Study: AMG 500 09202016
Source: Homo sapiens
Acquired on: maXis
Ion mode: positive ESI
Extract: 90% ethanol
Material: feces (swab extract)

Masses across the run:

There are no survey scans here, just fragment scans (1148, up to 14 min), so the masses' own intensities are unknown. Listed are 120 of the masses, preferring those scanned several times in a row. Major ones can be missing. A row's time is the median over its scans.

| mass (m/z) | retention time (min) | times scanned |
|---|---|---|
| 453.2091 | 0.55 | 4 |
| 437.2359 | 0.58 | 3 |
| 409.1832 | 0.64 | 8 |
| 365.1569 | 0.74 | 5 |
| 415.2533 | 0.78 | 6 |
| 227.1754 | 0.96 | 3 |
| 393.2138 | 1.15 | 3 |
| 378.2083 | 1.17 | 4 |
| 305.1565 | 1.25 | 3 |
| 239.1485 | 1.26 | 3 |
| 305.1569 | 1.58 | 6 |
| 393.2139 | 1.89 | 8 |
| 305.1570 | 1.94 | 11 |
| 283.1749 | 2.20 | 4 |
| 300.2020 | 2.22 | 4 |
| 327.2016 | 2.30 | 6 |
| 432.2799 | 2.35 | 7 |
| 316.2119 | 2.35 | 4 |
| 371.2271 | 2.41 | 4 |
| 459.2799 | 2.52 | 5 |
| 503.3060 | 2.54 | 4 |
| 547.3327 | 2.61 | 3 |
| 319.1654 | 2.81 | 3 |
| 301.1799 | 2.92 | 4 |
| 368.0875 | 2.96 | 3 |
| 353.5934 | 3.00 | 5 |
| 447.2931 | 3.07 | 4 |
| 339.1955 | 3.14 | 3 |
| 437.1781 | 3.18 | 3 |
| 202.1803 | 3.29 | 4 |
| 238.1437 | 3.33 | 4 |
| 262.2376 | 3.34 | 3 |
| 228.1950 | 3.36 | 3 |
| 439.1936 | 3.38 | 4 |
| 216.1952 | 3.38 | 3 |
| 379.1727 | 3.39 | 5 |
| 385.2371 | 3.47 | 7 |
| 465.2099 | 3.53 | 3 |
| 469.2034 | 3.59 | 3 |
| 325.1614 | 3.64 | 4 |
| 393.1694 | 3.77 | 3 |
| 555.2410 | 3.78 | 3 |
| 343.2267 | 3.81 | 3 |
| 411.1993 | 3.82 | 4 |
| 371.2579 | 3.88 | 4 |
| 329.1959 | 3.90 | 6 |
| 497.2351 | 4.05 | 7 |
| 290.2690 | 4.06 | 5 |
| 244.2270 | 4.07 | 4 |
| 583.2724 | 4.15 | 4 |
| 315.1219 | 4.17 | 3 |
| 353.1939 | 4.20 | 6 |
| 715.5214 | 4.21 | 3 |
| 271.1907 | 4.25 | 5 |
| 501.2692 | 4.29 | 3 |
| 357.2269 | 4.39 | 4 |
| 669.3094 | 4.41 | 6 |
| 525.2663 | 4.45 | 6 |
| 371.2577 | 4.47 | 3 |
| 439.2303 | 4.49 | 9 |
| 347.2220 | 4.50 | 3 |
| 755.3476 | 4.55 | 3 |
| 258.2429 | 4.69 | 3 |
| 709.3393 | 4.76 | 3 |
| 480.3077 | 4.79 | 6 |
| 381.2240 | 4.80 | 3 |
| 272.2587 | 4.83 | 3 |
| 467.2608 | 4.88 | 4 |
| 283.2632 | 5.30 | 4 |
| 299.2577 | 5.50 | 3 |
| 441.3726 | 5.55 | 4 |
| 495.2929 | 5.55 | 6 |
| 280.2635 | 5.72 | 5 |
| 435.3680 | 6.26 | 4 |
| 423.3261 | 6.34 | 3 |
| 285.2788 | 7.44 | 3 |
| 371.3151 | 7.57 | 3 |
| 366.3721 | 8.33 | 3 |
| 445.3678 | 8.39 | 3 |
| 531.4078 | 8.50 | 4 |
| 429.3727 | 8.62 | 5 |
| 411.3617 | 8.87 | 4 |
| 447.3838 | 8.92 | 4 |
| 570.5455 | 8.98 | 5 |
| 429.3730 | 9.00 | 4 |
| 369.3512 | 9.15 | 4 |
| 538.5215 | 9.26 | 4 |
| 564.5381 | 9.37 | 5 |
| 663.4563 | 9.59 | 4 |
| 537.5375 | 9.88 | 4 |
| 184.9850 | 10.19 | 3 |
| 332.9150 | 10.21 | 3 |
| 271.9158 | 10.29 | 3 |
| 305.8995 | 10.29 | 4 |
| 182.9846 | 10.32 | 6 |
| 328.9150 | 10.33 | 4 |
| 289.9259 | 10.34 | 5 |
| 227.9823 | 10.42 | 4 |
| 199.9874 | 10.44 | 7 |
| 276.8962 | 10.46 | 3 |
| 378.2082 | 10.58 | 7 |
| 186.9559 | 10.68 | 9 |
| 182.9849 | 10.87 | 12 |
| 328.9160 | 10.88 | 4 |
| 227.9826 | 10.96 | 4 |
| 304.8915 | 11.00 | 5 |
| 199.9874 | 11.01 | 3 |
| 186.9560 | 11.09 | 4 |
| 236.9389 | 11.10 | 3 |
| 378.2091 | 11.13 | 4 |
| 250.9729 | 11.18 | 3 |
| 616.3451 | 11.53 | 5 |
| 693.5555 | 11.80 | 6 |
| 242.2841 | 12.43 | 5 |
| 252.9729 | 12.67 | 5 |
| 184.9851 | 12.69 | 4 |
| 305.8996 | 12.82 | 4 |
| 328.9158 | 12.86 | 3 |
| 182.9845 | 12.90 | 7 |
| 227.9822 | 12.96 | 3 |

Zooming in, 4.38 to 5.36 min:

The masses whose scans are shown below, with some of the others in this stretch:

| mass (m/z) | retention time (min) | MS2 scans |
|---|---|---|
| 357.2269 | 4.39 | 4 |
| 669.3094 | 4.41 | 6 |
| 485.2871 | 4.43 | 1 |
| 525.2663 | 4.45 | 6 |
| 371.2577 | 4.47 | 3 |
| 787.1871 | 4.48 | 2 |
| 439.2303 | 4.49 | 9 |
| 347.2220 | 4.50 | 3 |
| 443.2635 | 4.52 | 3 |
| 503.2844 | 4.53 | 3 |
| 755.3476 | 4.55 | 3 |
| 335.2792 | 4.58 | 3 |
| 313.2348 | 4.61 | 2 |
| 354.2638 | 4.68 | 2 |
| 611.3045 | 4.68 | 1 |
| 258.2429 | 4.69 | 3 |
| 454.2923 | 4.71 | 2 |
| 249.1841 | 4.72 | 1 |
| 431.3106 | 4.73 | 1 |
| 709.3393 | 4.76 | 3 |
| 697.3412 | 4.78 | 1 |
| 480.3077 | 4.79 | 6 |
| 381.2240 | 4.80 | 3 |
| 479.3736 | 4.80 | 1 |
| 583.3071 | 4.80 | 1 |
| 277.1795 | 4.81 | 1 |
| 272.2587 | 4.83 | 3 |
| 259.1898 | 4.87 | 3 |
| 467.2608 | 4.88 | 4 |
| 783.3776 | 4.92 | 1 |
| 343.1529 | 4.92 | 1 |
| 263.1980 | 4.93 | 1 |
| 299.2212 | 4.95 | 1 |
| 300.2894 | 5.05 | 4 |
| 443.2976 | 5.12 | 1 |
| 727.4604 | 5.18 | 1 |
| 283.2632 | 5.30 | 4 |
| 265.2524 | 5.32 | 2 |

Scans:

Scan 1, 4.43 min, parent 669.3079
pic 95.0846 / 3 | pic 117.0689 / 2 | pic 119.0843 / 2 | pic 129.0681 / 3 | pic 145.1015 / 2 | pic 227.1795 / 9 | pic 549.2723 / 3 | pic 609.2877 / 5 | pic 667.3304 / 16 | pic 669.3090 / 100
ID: Tentative composition C31H50NaO14+.
Fragment ions: 95.0846 = C7H11+; 117.0689 = C9H9+; 119.0843 = C9H11+; 227.1795 = C17H23+; 669.3090 = C31H50NaO14+ precursor

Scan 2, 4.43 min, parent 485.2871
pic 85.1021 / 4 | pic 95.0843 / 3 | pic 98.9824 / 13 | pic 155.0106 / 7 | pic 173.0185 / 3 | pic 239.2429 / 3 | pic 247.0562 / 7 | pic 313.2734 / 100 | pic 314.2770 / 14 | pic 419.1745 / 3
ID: Tentatively the lipid LPG 16:0 (C22H45O9P, [M+H]+).
Fragment ions: 155.0106 = C3H8O5P+; 247.0562 = C6H16O8P+; 313.2734 = C19H37O3+ (C3H9O6P lost)

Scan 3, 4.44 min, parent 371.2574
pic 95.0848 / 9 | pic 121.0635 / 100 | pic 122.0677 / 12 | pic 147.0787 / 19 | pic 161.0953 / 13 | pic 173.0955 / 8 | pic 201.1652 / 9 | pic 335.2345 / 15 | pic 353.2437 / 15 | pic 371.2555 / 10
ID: Tentatively 3-Oxochola-1,4-dien-24-oic Acid, CC(CCC(=O)O)C1CCC2C3CCC4=CC(=O)C=CC4(C)C3CCC12C (C24H34O3, [M+H]+). Likely class: Steroids and steroid derivatives.
Fragment ions: 95.0848 = C7H11+; 121.0635 = C8H9O+; 147.0787 = C10H11O+; 161.0953 = C11H13O+; 173.0955 = C12H13O+ (C12H22O2 lost); 335.2345 = C24H31O+ (2 H2O lost); 353.2437 = C24H33O2+ (H2O lost); 371.2555 = C24H35O3+ precursor
Structure candidates for C24H34O3 [M+H]+, most likely first: 3-Oxochola-1,4-dien-24-oic Acid, CC(CCC(=O)O)C1CCC2C3CCC4=CC(=O)C=CC4(C)C3CCC12C 0.62; something else 0.38

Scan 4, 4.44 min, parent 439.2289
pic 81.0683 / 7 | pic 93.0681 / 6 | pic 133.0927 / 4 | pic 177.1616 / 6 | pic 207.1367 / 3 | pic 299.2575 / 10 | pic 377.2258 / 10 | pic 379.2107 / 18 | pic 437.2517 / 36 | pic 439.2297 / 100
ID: Tentative composition C21H36NaO8+. A better scan would help confirm this.

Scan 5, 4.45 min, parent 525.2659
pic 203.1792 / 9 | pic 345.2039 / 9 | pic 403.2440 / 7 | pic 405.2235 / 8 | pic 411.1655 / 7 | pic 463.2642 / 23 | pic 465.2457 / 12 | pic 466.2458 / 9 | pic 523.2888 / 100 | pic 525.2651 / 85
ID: Tentative composition C25H42NaO10+. This ion alone may not settle the call.

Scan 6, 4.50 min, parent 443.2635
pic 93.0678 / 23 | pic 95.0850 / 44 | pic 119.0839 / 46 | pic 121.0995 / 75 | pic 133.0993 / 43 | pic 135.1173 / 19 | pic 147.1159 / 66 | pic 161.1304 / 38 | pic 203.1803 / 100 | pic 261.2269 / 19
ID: Tentative composition C23H39O8+. Some main peaks are unassigned, so the spectrum may be mixed.

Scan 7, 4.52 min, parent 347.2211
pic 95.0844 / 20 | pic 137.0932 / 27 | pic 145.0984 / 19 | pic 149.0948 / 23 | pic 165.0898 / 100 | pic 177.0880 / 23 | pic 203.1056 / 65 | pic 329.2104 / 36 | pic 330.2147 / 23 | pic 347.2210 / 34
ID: Ion C21H31O4+, likely [M+H]+ of C21H30O4; structure open.
Fragment ions: 95.0844 = C7H11+; 149.0948 = C10H13O+ (C11H18O3 lost); 165.0898 = C10H13O2+ (C11H18O2 lost); 203.1056 = C13H15O2+ (C8H16O2 lost); 329.2104 = C21H29O3+ (H2O lost); 347.2210 = C21H31O4+ precursor
Structure candidates for C21H30O4 [M+H]+, most likely first: CCOC(=O)C(C)=CCCC1(C)CCc2c(C)c(O)c(C)c(C)c2O1 0.38; 7'-carboxy-alpha-tocotrienol, CC(=CCCC1(C)CCc2c(C)c(O)c(C)c(C)c2O1)CCC(=O)O 0.16; CCOC(=O)C(C)=CCCC(C)=CCc1c(C)c(O)c(C)c(C)c1O 0.05; something else 0.41

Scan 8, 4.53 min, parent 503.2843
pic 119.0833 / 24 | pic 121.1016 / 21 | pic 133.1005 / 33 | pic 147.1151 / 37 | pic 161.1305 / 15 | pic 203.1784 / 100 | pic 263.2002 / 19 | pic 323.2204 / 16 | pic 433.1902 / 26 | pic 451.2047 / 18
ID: Losses from the precursor: C6H12O6 to 323.2204. By mass alone: 133.1005 C10H13+.

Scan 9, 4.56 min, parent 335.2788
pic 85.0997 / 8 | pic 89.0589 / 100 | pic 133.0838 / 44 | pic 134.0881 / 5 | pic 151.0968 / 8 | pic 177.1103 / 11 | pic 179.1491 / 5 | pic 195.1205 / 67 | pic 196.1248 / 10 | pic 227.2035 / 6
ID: Ion C18H39O5+, likely [M+H]+ of C18H38O5; structure open. A better scan would help confirm this.
Fragment ions: 195.1205 = C8H19O5+ (C10H20 lost)
Structure candidates for C18H38O5 [M+H]+, most likely first: 2-[2-[2-(2-decoxyethoxy)ethoxy]ethoxy]ethanol, CCCCCCCCCCOCCOCCOCCOCCO 0.10; something else 0.90

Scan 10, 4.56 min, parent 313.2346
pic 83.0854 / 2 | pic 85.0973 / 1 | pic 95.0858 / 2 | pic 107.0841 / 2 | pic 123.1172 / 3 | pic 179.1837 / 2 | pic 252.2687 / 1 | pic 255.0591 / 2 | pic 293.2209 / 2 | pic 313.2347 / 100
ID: By mass alone: 95.0858 C7H11+, 83.0854 C6H11+.

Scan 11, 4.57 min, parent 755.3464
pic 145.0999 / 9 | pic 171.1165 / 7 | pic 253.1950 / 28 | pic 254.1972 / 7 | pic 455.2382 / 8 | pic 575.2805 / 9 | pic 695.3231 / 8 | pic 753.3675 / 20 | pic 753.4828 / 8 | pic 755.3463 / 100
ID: Losses from the precursor: C2H4O2 to 695.3231, C6H12O6 to 575.2805. By mass alone: 171.1165 C13H15+, 145.0999 C11H13+.

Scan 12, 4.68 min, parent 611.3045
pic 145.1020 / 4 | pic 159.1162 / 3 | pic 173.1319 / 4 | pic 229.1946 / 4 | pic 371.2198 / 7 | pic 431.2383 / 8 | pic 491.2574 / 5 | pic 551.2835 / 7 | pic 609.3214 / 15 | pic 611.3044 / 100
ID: Tentative composition C29H48NaO12+. A better scan would help confirm this.
Fragment ions: 159.1162 = C12H15+; 173.1319 = C13H17+; 229.1946 = C17H25+; 371.2198 = C21H32NaO4+; 431.2383 = C23H36NaO6+ (C6H12O6 lost); 491.2574 = C25H40NaO8+ (C4H8O4 lost); 551.2835 = C29H43O10+; 611.3044 = C29H48NaO12+ precursor

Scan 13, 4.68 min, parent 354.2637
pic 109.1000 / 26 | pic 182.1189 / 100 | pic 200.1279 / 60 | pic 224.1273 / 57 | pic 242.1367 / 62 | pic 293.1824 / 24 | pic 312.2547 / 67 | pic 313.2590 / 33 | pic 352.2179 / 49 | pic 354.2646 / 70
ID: Tentative composition C20H36NO4+.

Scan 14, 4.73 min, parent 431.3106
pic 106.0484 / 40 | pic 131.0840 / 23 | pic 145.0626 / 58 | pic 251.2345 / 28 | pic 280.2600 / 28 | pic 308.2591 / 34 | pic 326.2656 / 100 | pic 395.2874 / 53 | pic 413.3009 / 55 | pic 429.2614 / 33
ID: Tentative composition C22H43N2O6+.

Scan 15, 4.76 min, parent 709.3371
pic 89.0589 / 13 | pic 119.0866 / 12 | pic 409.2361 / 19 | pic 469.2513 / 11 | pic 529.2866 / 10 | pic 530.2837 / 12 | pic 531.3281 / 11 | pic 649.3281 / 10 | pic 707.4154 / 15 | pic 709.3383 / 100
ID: Tentative composition C34H54NaO14+. A better scan would help confirm this.

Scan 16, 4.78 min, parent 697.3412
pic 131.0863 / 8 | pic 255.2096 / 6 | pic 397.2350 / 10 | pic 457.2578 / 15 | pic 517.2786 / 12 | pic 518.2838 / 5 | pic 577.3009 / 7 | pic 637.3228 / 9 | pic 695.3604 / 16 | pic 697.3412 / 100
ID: Tentative composition C35H53O14+. A better scan would help confirm this.
Fragment ions: 255.2096 = C19H27+; 397.2350 = C25H33O4+; 457.2578 = C27H37O6+; 517.2786 = C29H41O8+ (C6H12O6 lost); 577.3009 = C31H45O10+ (C4H8O4 lost); 697.3412 = C35H53O14+ precursor

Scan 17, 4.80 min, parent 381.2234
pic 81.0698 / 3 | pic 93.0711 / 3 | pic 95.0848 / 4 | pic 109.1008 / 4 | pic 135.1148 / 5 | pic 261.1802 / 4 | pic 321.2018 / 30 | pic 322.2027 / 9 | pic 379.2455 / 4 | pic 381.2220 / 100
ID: Tentative composition C19H34NaO6+. A better scan would help confirm this.
Fragment ions: 81.0698 = C6H9+; 95.0848 = C7H11+; 109.1008 = C8H13+; 261.1802 = C15H26NaO2+ (C4H8O4 lost); 321.2018 = C17H30NaO4+ (C2H4O2 lost); 381.2220 = C19H34NaO6+ precursor

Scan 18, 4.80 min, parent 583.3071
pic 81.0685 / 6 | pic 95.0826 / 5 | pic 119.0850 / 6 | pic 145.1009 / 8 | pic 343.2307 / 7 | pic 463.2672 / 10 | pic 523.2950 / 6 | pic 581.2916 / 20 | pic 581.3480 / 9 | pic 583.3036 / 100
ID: By mass alone: 145.1009 C11H13+, 119.0850 C9H11+.

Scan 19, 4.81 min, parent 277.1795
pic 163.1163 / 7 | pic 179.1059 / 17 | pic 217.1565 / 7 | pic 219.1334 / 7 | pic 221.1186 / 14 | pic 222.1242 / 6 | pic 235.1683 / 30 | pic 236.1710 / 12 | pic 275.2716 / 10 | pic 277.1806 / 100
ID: Losses from the precursor: C2H2O to 235.1683, C2H4O2 to 217.1565.

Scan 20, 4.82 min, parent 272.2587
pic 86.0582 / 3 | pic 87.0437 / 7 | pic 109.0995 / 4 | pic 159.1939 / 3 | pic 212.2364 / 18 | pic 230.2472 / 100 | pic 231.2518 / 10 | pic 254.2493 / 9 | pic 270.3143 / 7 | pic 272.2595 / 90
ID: Losses from the precursor: C2H2O to 230.2472, C2H4O2 to 212.2364. Candidate ion formulas, none certain: C16H34NO2+ 0.85. The first would be C16H33NO2 as [M+H]+. Assuming C16H34NO2+: peaks explained: 230.2472 C14H32NO+, 212.2364 C14H30N+, 87.0437 C4H7O2+.

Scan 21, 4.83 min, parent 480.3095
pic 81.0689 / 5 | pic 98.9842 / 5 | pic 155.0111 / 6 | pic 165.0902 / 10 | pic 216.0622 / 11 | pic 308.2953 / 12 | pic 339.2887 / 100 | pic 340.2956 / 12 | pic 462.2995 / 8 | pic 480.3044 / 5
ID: [M+H]+ of LPE 18:1, C23H46NO7P (rule-based lipid annotation).
Fragment ions: 81.0689 = C6H9+; 98.9842 = H4O4P+; 165.0902 = C10H13O2+; 216.0622 = C5H15NO6P+; 339.2887 = C21H39O3+ (C2H8NO4P lost); 480.3044 = C23H47NO7P+ precursor

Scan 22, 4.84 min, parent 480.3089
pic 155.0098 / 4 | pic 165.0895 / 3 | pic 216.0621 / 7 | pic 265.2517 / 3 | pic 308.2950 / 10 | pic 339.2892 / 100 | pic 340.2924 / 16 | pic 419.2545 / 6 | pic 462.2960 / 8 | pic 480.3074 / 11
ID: Fragments are those of a lysophosphatidylethanolamine. Mass fits LPE 18:1, C23H46NO7P, as [M+H]+.
Fragment ions: 216.0621 = C5H15NO6P+; 308.2950 = C20H38NO+ (C3H9O6P lost); 339.2892 = C21H39O3+ (C2H8NO4P lost); 419.2545 = C21H40O6P+ (C2H7NO lost); 462.2960 = C23H45NO6P+ (H2O lost); 480.3074 = C23H47NO7P+ precursor

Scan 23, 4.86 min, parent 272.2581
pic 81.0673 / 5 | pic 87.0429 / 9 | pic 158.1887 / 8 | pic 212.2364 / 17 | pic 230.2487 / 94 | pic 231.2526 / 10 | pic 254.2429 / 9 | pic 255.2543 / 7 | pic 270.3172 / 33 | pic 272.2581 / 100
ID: Ion formula C16H34NO2+; adduct and structure open. A better scan would help confirm this.

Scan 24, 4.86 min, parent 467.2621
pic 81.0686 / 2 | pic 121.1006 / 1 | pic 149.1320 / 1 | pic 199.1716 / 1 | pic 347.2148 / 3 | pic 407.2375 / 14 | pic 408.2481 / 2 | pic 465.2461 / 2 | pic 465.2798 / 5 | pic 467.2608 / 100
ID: Ion C23H40NaO8+, likely [M+Na]+ of C23H40O8; structure open.
Fragment ions: 81.0686 = C6H9+; 121.1006 = C9H13+; 149.1320 = C11H17+; 407.2375 = C21H36NaO6+ (C2H4O2 lost); 467.2608 = C23H40NaO8+ precursor

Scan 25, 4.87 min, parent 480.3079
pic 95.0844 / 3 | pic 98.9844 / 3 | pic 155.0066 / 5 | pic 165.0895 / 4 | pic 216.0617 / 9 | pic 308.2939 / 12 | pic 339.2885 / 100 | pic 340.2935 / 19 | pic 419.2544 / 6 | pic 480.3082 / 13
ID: LPE 18:1, C23H46NO7P, [M+H]+; lysophosphatidylethanolamine by its class-specific fragments.
Fragment ions: 216.0617 = C5H15NO6P+; 308.2939 = C20H38NO+ (C3H9O6P lost); 339.2885 = C21H39O3+ (C2H8NO4P lost); 419.2544 = C21H40O6P+ (C2H7NO lost); 480.3082 = C23H47NO7P+ precursor

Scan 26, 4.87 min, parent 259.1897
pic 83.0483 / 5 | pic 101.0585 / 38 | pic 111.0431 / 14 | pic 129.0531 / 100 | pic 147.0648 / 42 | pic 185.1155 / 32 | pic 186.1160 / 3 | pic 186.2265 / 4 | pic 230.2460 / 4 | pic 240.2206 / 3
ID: Neutral formula C14H26O4 ([M+H]+); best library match dibutyladipate, SMILES CCCCOC(=O)CCCCC(=O)OCCCC. Compound class: Fatty Acyls.
Fragment ions: 83.0483 = C5H7O+ (C9H20O3 lost); 101.0585 = C5H9O2+ (piece *C(=O)OCCCC); 111.0431 = C6H7O2+; 129.0531 = C6H9O3+ (C8H18O lost); 147.0648 = C6H11O4+ (C8H16 lost); 185.1155 = C10H17O3+ (piece *C(=O)CCCCC(=O)OCCCC)

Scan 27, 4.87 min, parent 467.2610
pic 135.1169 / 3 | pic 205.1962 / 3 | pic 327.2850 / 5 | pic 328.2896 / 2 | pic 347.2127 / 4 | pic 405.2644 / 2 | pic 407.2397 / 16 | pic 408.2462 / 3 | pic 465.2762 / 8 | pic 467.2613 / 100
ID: Ion C23H40NaO8+, likely [M+Na]+ of C23H40O8; structure open.
Fragment ions: 135.1169 = C10H15+; 467.2613 = C23H40NaO8+ precursor

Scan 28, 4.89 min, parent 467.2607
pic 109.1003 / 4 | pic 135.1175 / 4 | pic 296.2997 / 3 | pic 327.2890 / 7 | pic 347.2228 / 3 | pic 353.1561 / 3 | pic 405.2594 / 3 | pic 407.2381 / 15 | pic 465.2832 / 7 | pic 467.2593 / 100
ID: Ion C23H40NaO8+, likely [M+Na]+ of C23H40O8; structure open.
Fragment ions: 109.1003 = C8H13+; 327.2890 = C20H39O3+ (C3HNaO5 lost); 353.1561 = C16H26NaO7+ (C7H14O lost); 405.2594 = C22H38NaO5+ (CH2O3 lost); 407.2381 = C21H36NaO6+ (C2H4O2 lost); 467.2593 = C23H40NaO8+ precursor

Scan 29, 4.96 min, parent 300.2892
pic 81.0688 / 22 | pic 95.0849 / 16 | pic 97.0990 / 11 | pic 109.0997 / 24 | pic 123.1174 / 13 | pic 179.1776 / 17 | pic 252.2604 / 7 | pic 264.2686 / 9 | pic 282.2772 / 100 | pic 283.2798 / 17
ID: Ion C18H38NO2+, likely [M+H]+ of C18H37NO2; structure open.
Fragment ions: 81.0688 = C6H9+; 95.0849 = C7H11+; 109.0997 = C8H13+; 264.2686 = C18H34N+ (2 H2O lost); 282.2772 = C18H36NO+ (H2O lost)

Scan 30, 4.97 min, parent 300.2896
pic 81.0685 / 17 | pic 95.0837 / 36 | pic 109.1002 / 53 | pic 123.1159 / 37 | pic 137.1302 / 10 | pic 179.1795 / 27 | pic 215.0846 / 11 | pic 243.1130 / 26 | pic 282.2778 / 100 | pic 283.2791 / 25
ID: Ion formula C18H38NO2+; adduct and structure open.
Fragment ions: 81.0685 = C6H9+; 109.1002 = C8H13+; 123.1159 = C9H15+; 282.2778 = C18H36NO+ (H2O lost)

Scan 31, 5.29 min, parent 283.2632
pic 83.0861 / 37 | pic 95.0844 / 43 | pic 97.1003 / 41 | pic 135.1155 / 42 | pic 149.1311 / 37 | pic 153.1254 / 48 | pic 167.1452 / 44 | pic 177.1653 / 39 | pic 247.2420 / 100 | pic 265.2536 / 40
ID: Ion formula C18H35O2+; adduct and structure open. A better scan would help confirm this.

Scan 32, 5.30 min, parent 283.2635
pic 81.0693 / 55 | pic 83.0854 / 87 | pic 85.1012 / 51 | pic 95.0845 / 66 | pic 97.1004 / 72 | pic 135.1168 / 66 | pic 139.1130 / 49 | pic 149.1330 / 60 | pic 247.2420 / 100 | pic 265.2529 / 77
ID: Ion formula C18H35O2+; adduct and structure open.
Fragment ions: 81.0693 = C6H9+; 83.0854 = C6H11+; 85.1012 = C6H13+ (C12H22O2 lost); 95.0845 = C7H11+ (C11H24O2 lost); 97.1004 = C7H13+ (C11H22O2 lost); 135.1168 = C10H15+; 247.2420 = C18H31+ (2 H2O lost); 265.2529 = C18H33O+ (H2O lost)

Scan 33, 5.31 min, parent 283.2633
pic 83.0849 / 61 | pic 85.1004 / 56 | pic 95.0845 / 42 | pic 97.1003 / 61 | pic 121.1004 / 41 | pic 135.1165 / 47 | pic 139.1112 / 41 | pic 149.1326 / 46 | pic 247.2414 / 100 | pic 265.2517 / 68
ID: Ion formula C18H35O2+; adduct and structure open.
Fragment ions: 83.0849 = C6H11+; 85.1004 = C6H13+ (C12H22O2 lost); 95.0845 = C7H11+ (C11H24O2 lost); 97.1003 = C7H13+ (C11H22O2 lost); 121.1004 = C9H13+; 135.1165 = C10H15+; 139.1112 = C9H15O+ (C9H20O lost); 149.1326 = C11H17+; 247.2414 = C18H31+ (2 H2O lost); 265.2517 = C18H33O+ (H2O lost)

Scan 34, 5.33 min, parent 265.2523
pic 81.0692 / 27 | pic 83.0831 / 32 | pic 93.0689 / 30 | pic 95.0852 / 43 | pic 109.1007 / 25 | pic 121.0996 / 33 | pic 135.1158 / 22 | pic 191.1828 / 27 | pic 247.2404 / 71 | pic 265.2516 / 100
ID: Ion formula C18H33O+; adduct and structure open. Likely class: Fatty Acyls.
Fragment ions: 81.0692 = C6H9+ (C12H24O lost); 93.0689 = C7H9+ (C11H24O lost); 95.0852 = C7H11+ (C11H22O lost); 109.1007 = C8H13+ (C10H20O lost); 121.0996 = C9H13+ (C9H20O lost); 135.1158 = C10H15+ (C8H18O lost); 247.2404 = C18H31+ (H2O lost); 265.2516 = C18H33O+ precursor

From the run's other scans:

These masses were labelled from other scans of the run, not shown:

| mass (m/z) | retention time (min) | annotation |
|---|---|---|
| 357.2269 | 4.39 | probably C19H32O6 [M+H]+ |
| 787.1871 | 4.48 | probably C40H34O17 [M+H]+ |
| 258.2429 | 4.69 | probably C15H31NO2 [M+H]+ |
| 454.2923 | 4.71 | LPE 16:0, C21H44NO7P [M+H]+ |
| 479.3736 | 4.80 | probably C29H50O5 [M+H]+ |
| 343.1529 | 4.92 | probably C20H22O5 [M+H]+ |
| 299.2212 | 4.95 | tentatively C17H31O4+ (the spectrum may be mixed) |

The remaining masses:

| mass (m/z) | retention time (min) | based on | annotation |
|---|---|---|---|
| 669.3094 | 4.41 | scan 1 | tentatively C31H50NaO14+ |
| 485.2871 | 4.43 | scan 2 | tentatively LPG 16:0, C22H45O9P [M+H]+ |
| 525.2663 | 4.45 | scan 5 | tentatively C25H42NaO10+ |
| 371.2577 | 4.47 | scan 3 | tentatively 3-Oxochola-1,4-dien-24-oic Acid, C24H34O3 [M+H]+ |
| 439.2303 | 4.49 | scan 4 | tentatively C21H36NaO8+ |
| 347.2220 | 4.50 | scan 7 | probably C21H30O4 [M+H]+ |
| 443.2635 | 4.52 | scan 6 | tentatively C23H39O8+ (the spectrum may be mixed) |
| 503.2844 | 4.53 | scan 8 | unassigned |
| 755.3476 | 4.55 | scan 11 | unassigned |
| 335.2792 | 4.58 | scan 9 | probably C18H38O5 [M+H]+ |
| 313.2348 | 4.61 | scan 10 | unassigned |
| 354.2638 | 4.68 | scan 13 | tentatively C20H36NO4+ |
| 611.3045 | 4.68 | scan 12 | tentatively C29H48NaO12+ |
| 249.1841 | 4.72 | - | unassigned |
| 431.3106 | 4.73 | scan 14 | tentatively C22H43N2O6+ |
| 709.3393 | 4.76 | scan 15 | tentatively C34H54NaO14+ |
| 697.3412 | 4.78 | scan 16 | tentatively C35H53O14+ |
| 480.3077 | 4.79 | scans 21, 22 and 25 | LPE 18:1, C23H46NO7P [M+H]+ |
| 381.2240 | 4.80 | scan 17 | tentatively C19H34NaO6+ |
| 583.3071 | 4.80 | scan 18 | unassigned |
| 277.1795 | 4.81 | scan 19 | unassigned |
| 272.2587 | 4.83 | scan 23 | probably C16H34NO2+ |
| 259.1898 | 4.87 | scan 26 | putatively dibutyladipate, C14H26O4 [M+H]+, usually a lab contaminant |
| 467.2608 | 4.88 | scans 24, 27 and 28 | probably C23H40O8 [M+Na]+ |
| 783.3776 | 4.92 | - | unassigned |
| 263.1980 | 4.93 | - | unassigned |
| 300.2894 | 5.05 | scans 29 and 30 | probably C18H37NO2 [M+H]+ |
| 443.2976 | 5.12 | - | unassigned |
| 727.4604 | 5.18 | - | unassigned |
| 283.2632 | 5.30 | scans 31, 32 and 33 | probably C18H35O2+ |
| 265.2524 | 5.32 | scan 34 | C18H33O+ |